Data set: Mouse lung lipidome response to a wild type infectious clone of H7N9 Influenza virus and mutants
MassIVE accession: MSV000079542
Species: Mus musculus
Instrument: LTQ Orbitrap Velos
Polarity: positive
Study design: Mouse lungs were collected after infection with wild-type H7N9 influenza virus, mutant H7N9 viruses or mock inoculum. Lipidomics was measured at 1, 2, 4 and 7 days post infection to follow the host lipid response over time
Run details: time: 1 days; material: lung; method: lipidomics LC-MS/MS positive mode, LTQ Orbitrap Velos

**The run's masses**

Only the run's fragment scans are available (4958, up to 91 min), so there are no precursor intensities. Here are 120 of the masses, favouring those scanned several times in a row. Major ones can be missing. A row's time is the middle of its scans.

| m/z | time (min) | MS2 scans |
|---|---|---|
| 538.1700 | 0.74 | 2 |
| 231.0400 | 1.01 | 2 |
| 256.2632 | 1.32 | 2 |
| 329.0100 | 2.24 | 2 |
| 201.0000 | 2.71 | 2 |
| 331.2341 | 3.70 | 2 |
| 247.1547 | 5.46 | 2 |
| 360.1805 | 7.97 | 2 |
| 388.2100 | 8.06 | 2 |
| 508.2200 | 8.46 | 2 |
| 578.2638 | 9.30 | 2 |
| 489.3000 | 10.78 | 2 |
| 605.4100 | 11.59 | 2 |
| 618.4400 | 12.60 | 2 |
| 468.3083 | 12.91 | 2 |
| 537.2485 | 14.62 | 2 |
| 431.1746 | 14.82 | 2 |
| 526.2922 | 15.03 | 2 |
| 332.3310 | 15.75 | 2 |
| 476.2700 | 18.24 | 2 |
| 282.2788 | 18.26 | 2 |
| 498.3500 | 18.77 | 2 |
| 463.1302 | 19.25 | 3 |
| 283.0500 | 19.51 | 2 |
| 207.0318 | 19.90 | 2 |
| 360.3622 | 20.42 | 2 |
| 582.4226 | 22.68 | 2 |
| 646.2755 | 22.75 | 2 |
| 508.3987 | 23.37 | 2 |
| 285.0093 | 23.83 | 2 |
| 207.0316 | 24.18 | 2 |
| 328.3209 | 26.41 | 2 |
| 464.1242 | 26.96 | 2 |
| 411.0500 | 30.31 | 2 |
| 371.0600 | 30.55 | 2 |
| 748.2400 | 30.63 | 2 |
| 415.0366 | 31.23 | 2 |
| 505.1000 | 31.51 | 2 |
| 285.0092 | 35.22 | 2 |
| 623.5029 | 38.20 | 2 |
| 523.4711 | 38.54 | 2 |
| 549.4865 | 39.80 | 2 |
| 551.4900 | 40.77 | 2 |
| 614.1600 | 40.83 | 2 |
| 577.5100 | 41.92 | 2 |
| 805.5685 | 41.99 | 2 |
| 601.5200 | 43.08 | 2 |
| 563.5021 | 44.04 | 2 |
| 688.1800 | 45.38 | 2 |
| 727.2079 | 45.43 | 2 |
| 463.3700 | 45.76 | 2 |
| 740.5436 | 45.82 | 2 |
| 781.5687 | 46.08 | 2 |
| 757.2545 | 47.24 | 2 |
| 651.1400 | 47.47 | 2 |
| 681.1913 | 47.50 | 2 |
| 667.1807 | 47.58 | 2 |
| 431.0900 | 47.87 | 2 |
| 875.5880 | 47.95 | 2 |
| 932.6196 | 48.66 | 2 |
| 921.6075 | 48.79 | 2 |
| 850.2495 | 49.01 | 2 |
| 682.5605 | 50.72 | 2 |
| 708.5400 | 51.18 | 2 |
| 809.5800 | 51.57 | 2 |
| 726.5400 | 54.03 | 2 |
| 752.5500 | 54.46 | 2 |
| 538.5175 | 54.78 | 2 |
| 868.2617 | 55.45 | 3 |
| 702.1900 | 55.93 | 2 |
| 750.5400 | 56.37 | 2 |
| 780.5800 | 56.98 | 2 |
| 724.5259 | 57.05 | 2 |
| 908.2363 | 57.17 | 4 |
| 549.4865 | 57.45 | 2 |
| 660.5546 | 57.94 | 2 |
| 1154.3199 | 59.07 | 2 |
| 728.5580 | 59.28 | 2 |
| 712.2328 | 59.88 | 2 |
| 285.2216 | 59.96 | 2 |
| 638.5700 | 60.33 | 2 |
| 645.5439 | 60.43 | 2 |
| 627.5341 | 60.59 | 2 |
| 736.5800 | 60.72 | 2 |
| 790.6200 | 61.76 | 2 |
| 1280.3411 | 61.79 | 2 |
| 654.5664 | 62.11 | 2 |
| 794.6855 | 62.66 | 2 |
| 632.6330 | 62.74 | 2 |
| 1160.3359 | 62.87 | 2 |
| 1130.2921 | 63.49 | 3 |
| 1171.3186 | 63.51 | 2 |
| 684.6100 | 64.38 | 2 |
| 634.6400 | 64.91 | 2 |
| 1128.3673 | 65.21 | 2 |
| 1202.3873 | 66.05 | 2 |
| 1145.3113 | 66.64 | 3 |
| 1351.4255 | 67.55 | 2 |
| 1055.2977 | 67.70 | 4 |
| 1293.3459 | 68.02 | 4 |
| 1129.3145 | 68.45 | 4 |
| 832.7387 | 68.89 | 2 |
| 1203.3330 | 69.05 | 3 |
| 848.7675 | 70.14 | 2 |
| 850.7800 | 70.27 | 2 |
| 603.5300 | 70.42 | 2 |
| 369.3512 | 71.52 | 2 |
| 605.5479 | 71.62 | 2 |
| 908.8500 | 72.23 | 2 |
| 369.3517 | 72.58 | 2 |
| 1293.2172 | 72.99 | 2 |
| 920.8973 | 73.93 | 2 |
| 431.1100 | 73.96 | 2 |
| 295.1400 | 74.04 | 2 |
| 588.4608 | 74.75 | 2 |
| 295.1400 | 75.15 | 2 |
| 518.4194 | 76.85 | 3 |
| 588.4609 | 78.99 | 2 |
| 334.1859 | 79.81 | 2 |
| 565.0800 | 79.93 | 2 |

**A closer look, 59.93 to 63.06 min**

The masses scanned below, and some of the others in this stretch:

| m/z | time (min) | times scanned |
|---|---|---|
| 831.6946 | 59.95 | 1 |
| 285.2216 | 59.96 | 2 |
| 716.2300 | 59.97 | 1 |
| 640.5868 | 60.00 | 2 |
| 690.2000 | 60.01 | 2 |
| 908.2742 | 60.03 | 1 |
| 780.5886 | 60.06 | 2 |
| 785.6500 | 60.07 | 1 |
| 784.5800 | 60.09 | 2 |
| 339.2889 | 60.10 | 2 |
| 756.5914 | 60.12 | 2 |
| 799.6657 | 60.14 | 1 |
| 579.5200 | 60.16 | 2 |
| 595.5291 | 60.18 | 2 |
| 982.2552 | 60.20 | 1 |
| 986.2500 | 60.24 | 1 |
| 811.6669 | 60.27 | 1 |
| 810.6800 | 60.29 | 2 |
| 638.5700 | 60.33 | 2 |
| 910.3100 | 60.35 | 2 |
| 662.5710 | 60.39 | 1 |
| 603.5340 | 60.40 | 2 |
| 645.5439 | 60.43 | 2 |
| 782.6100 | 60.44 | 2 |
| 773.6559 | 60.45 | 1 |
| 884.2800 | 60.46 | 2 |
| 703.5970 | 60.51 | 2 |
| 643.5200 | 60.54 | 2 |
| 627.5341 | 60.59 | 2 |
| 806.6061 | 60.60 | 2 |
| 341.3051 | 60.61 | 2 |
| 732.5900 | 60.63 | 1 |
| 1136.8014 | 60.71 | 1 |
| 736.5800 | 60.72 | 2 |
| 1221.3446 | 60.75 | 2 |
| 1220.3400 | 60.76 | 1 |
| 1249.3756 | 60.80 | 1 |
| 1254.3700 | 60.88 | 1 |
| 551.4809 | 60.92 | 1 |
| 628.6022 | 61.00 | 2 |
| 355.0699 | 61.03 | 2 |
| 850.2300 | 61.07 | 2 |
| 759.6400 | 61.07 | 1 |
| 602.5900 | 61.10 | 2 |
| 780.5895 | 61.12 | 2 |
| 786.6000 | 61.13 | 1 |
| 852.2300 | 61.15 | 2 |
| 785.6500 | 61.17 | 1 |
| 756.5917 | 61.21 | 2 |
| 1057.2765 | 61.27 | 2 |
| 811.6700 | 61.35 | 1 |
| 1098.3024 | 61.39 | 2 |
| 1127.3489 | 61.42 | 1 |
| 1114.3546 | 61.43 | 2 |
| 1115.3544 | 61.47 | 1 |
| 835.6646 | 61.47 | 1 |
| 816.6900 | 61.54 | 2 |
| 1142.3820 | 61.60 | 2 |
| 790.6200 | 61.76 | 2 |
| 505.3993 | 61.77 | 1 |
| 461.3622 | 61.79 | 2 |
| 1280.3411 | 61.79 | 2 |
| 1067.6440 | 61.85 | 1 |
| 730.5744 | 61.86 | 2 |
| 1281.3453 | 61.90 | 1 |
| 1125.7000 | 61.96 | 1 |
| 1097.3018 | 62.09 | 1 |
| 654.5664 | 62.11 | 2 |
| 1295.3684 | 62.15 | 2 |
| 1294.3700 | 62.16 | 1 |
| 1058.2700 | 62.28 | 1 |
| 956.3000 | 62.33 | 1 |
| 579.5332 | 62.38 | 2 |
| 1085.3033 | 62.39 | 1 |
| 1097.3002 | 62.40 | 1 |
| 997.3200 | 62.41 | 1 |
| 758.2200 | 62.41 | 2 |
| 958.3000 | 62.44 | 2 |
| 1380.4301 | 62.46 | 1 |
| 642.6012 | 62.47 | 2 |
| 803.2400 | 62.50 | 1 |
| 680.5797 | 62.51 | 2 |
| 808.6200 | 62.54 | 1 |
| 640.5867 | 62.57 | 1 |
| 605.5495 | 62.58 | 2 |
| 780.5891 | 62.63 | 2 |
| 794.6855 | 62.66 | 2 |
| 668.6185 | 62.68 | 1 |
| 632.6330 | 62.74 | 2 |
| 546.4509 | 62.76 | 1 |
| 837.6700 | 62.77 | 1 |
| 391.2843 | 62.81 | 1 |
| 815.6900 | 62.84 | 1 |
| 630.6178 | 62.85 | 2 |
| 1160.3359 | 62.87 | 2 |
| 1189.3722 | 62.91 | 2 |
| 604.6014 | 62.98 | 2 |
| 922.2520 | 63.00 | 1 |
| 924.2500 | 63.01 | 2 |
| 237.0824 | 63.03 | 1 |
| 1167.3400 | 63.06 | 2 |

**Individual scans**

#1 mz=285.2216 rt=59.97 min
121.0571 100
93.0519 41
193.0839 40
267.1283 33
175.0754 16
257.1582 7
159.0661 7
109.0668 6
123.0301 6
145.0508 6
The ion is C20H29O+. This scan alone may not settle the call. Much of the strong signal is not assigned to this ion.

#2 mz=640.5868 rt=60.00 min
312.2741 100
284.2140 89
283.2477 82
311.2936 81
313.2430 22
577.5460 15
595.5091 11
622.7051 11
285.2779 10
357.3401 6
Tentative composition C39H78NO5+.

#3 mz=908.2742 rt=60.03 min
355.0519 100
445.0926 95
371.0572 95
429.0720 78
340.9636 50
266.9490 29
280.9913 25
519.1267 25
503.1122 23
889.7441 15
Likely siloxane background ion. This scan alone may not settle the call.

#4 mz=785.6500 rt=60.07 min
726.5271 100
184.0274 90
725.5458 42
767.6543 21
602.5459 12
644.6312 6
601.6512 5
Tentative composition C45H90N2O6P+. This scan alone may not settle the call. Much of the strong signal is not assigned to this ion.

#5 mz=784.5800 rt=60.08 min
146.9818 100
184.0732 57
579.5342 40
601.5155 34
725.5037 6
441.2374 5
Tentative composition C42H84NNaO8P+. Class: Glycerophospholipids.
Peak formulas, by exact mass: 601.5155 C37H70NaO4+ (loss of C5H14NO4P); 441.2374 C21H39NaO6P+; 146.9818 C2H5NaO4P+

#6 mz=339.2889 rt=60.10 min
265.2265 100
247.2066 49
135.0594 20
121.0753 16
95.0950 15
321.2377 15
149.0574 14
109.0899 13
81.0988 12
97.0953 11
The ion is C21H39O3+. This scan alone may not settle the call. Much of the strong signal is not assigned to this ion.

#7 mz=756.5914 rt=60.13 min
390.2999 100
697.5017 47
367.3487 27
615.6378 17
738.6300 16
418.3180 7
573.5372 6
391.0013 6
The ion is C43H83NO7P+. This scan alone may not settle the call.
Peak formulas, by exact mass: 390.2999 C24H40NO3+

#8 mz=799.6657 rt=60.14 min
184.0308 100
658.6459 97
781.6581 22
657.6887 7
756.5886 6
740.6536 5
Probably PE-Cer 44:2;O2, C46H91N2O6P, as [M+H]+. This scan alone may not settle the call.
Peak formulas, by exact mass: 781.6581 C46H90N2O5P+ (loss of H2O)

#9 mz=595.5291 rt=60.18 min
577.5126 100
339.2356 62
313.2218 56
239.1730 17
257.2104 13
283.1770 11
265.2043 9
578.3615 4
Tentative composition C37H71O5+. Much of the strong signal is not assigned to this ion.

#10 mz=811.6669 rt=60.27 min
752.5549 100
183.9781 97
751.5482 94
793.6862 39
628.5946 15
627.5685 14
Tentative composition C45H93N2NaO6P+. This scan alone may not settle the call. Much of the strong signal is not assigned to this ion.

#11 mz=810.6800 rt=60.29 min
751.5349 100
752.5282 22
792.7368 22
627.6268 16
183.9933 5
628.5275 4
Tentative composition C48H92NO8+. Much of the strong signal is not assigned to this ion.

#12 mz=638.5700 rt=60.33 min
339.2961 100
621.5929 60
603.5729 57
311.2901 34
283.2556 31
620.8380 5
Tentative composition C39H76NO5+. Much of the strong signal is not assigned to this ion.

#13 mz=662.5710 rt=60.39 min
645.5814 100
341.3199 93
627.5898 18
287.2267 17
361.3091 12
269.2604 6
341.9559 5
Tentative composition C41H76NO5+. This scan alone may not settle the call.

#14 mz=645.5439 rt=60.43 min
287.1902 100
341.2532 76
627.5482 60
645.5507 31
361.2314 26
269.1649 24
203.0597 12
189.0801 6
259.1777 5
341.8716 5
The ion is C41H73O5+. This scan alone may not settle the call. Much of the strong signal is not assigned to this ion.

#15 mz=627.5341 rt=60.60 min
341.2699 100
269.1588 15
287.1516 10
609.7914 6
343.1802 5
Tentative composition C41H71O4+.
Peak formulas, by exact mass: 341.2699 C20H37O4+

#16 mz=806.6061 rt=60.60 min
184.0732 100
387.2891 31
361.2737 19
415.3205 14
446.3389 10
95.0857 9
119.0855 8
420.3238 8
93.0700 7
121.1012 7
Tentative composition C47H85NO7P+.
Peak formulas, by exact mass: 446.3389 C24H49NO4P+; 420.3238 C22H47NO4P+; 415.3205 C27H43O3+; 387.2891 C25H39O3+; 361.2737 C23H37O3+; 184.0732 C5H15NO4P+; 121.1012 C9H13+; 119.0855 C9H11+; 95.0857 C7H11+; 93.0700 C7H9+

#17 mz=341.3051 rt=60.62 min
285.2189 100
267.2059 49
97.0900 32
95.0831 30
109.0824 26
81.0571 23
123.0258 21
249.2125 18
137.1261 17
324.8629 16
The ion is C21H41O3+. This scan alone may not settle the call. Much of the strong signal is not assigned to this ion.

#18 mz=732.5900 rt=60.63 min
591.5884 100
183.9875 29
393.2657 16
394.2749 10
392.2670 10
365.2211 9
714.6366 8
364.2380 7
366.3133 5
Tentative composition C41H83NO7P+. This scan alone may not settle the call.
Peak formulas, by exact mass: 366.3133 C19H45NO3P+

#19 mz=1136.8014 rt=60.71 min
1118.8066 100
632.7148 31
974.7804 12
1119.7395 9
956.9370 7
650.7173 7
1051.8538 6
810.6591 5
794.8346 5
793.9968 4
Tentative composition C60H114NO18+.

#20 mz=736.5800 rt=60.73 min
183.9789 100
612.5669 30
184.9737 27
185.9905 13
Tentative composition C40H83NO8P+. This scan alone may not settle the call.

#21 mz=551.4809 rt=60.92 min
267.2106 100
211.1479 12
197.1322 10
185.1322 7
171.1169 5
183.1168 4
Tentative composition C38H63O2+.
Structure candidates for C38H62O2 [M+H]+, most likely first: CCCCCCCCCCCCCCCCCC(=O)OCC=C(C)C=CC=C(C)C=CC1=C(C)C=CCC1(C)C (in silico) (0.18); something else (0.82)
Peak formulas, by exact mass: 267.2106 C20H27+; 211.1479 C16H19+; 197.1322 C15H17+; 185.1322 C14H17+; 183.1168 C14H15+; 171.1169 C13H15+

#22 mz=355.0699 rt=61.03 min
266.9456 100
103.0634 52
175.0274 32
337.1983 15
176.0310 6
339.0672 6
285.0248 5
Likely siloxane background ion. This scan alone may not settle the call.

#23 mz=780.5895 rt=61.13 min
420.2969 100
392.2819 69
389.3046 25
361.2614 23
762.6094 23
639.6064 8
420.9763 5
The ion is C45H83NO7P+. This scan alone may not settle the call.

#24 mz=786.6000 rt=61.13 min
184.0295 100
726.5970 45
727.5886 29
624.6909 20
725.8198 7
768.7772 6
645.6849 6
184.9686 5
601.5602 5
The ion is C44H85NO8P+. This scan alone may not settle the call.

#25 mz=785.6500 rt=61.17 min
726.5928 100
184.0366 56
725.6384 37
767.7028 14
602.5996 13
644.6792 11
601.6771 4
Ion C45H90N2O6P+, likely [M+H]+ of C45H89N2O6P; structure open.
Peak formulas, by exact mass: 184.0366 C4H11NO5P+

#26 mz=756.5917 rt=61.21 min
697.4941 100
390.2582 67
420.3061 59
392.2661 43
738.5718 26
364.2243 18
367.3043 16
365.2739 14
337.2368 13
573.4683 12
Tentative composition C43H83NO7P+. This scan alone may not settle the call.

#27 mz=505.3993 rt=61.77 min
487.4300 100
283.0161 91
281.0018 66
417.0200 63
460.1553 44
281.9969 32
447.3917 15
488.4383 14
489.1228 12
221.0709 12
Likely siloxane background ion. This scan alone may not settle the call.

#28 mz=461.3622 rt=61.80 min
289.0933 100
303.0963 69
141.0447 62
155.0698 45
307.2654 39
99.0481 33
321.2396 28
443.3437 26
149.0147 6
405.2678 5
The ion is C29H49O4+. This scan alone may not settle the call. Much of the strong signal is not assigned to this ion.

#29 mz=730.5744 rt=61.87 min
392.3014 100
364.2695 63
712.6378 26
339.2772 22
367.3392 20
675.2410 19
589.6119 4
Tentative composition C41H81NO7P+.

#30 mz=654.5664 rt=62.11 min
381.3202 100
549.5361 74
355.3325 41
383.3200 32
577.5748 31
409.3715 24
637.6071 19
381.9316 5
The ion is C39H76NO6+. This scan alone may not settle the call.

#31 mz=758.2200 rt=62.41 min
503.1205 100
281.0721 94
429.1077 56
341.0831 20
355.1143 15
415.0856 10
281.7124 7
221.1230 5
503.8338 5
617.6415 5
Likely siloxane background ion. This scan alone may not settle the call.

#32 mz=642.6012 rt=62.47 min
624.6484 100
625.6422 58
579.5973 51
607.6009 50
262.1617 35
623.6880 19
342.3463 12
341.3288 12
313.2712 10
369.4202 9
Tentative composition C39H80NO5+. Much of the strong signal is not assigned to this ion.

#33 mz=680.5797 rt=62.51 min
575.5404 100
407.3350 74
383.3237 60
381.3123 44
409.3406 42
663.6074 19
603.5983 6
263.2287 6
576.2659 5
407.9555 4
Tentative composition C41H78NO6+.
Peak formulas, by exact mass: 575.5404 C38H71O3+ (loss of C3H7NO3); 407.3350 C22H47O6+

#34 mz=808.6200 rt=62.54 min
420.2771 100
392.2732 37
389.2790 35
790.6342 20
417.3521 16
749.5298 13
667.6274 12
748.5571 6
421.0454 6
Tentative composition C47H87NO7P+. This scan alone may not settle the call.
Peak formulas, by exact mass: 420.2771 C25H41O3P+•; 417.3521 C31H45+

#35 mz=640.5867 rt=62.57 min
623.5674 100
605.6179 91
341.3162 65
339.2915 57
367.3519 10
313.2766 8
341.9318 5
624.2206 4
The ion is C39H78NO5+. Much of the strong signal is not assigned to this ion.

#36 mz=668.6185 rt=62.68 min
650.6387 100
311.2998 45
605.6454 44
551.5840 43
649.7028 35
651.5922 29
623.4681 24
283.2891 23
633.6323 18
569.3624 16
Tentative composition C41H82NO5+. Much of the strong signal is not assigned to this ion.

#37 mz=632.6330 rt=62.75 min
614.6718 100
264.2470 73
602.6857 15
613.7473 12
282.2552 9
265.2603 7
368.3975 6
The ion is C42H82NO2+. This scan alone may not settle the call. Much of the strong signal is not assigned to this ion.

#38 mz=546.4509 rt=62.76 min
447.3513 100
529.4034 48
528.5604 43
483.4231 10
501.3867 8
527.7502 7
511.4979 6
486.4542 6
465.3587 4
Tentative composition C34H60NO4+.

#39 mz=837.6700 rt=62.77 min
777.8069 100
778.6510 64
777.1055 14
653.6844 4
Tentative composition C47H93N2NaO6P+. What was isolated is the M+2 isotope of that ion.

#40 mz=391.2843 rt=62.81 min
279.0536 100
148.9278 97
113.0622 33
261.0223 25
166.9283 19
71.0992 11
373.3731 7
Tentative composition C24H39O4+. This scan alone may not settle the call. Much of the strong signal is not assigned to this ion.

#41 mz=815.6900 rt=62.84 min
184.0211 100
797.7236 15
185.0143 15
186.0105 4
Tentative composition C47H94N2O6P+. What was isolated is the M+2 isotope of that ion.

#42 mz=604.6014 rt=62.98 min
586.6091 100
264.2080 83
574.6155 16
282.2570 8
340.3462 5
The ion is C40H78NO2+. This scan alone may not settle the call. Much of the strong signal is not assigned to this ion.

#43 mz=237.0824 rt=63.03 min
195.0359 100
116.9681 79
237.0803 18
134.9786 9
Likely inorganic or metal-containing ion.

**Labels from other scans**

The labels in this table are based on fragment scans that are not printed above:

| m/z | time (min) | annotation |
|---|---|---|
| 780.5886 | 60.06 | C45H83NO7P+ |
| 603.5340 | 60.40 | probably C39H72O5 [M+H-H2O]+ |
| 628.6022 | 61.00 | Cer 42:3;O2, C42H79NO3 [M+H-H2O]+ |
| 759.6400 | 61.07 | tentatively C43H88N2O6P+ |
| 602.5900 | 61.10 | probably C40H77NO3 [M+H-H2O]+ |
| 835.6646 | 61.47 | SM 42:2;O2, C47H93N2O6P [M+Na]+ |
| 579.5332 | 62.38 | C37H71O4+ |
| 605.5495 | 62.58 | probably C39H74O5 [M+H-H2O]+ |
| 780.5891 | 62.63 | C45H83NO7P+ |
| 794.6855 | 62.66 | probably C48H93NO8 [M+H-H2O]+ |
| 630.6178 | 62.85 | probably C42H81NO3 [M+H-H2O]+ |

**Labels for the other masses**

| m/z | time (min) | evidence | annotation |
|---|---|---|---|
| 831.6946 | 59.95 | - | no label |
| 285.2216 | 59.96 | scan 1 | probably C20H29O+ (the spectrum may be mixed) |
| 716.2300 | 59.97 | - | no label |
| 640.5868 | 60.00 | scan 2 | tentatively C39H78NO5+ |
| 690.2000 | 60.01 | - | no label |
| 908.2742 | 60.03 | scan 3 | probably a siloxane background ion |
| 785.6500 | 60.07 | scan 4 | tentatively C45H90N2O6P+ (the spectrum may be mixed) |
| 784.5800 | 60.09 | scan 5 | tentatively C42H84NNaO8P+ |
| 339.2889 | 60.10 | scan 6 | probably C21H39O3+ (the spectrum may be mixed) |
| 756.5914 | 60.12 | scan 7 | probably C43H83NO7P+ |
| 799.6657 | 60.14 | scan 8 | likely PE-Cer 44:2;O2, C46H91N2O6P [M+H]+ |
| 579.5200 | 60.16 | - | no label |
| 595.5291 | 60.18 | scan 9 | tentatively C37H71O5+ (the spectrum may be mixed) |
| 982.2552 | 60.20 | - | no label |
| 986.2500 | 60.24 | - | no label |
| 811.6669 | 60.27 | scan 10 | tentatively C45H93N2NaO6P+ (the spectrum may be mixed) |
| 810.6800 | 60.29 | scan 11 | tentatively C48H92NO8+ (the spectrum may be mixed) |
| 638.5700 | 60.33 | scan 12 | tentatively C39H76NO5+ (the spectrum may be mixed) |
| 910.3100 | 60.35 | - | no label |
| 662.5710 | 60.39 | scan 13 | tentatively C41H76NO5+ |
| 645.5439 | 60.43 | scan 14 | probably C41H73O5+ (the spectrum may be mixed) |
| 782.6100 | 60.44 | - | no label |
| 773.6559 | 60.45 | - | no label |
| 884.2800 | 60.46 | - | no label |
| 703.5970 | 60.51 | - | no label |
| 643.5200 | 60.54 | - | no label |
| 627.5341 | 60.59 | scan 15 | tentatively C41H71O4+ |
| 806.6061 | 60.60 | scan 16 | tentatively C47H85NO7P+ |
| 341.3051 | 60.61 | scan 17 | probably C21H41O3+ (the spectrum may be mixed) |
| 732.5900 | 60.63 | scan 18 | tentatively C41H83NO7P+ |
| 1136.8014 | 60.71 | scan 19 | tentatively C60H114NO18+ |
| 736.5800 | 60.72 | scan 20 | tentatively C40H83NO8P+ |
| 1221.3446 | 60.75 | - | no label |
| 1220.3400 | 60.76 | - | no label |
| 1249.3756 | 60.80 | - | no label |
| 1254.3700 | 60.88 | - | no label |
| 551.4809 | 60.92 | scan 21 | tentatively C38H63O2+ |
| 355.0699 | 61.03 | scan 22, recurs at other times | probably a siloxane background ion (perhaps background, or a peak's tail) |
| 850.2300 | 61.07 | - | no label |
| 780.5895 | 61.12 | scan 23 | probably C45H83NO7P+ |
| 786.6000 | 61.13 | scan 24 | probably C44H85NO8P+ |
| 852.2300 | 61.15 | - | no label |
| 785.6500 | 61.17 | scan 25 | probably C45H89N2O6P [M+H]+ |
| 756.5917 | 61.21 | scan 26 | tentatively C43H83NO7P+ |
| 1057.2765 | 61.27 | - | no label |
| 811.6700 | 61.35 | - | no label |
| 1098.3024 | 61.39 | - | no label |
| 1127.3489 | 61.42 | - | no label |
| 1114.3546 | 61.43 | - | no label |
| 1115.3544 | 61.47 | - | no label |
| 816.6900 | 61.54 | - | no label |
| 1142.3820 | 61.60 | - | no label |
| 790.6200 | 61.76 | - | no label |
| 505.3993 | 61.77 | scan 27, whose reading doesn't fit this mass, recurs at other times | no label (perhaps background, or a peak's tail) |
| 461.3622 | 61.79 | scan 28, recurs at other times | probably C29H49O4+ (the spectrum may be mixed) (perhaps background, or a peak's tail) |
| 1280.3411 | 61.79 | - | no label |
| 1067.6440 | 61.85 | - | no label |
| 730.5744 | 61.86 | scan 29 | tentatively C41H81NO7P+ |
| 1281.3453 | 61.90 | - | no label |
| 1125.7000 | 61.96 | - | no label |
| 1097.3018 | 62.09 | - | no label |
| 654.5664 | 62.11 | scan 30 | probably C39H76NO6+ |
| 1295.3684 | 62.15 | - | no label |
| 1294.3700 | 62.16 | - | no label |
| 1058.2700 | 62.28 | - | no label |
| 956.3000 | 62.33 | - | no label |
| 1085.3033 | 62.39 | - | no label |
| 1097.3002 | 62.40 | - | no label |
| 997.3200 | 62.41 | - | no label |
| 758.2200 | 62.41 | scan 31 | probably a siloxane background ion |
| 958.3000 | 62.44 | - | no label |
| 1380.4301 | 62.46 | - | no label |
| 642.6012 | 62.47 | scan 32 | tentatively C39H80NO5+ (the spectrum may be mixed) |
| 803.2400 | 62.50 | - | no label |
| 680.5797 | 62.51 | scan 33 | tentatively C41H78NO6+ |
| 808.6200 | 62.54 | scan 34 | tentatively C47H87NO7P+ |
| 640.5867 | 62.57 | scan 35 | probably C39H78NO5+ (the spectrum may be mixed) |
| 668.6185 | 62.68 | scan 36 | tentatively C41H82NO5+ (the spectrum may be mixed) |
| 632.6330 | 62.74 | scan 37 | probably C42H82NO2+ (the spectrum may be mixed) |
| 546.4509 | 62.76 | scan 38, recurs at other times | tentatively C34H60NO4+ (perhaps background, or a peak's tail) |
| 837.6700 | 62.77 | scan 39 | perhaps an isotope peak of C47H93N2NaO6P+ |
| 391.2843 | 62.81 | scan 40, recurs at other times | tentatively C24H39O4+ (the spectrum may be mixed) (perhaps background, or a peak's tail) |
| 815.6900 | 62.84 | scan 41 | perhaps an isotope peak of C47H94N2O6P+ |
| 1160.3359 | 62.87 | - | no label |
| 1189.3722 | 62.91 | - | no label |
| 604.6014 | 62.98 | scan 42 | probably C40H78NO2+ (the spectrum may be mixed) |
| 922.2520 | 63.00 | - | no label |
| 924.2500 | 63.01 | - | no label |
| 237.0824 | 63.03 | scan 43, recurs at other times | probably an inorganic or metal-containing ion (perhaps background, or a peak's tail) |
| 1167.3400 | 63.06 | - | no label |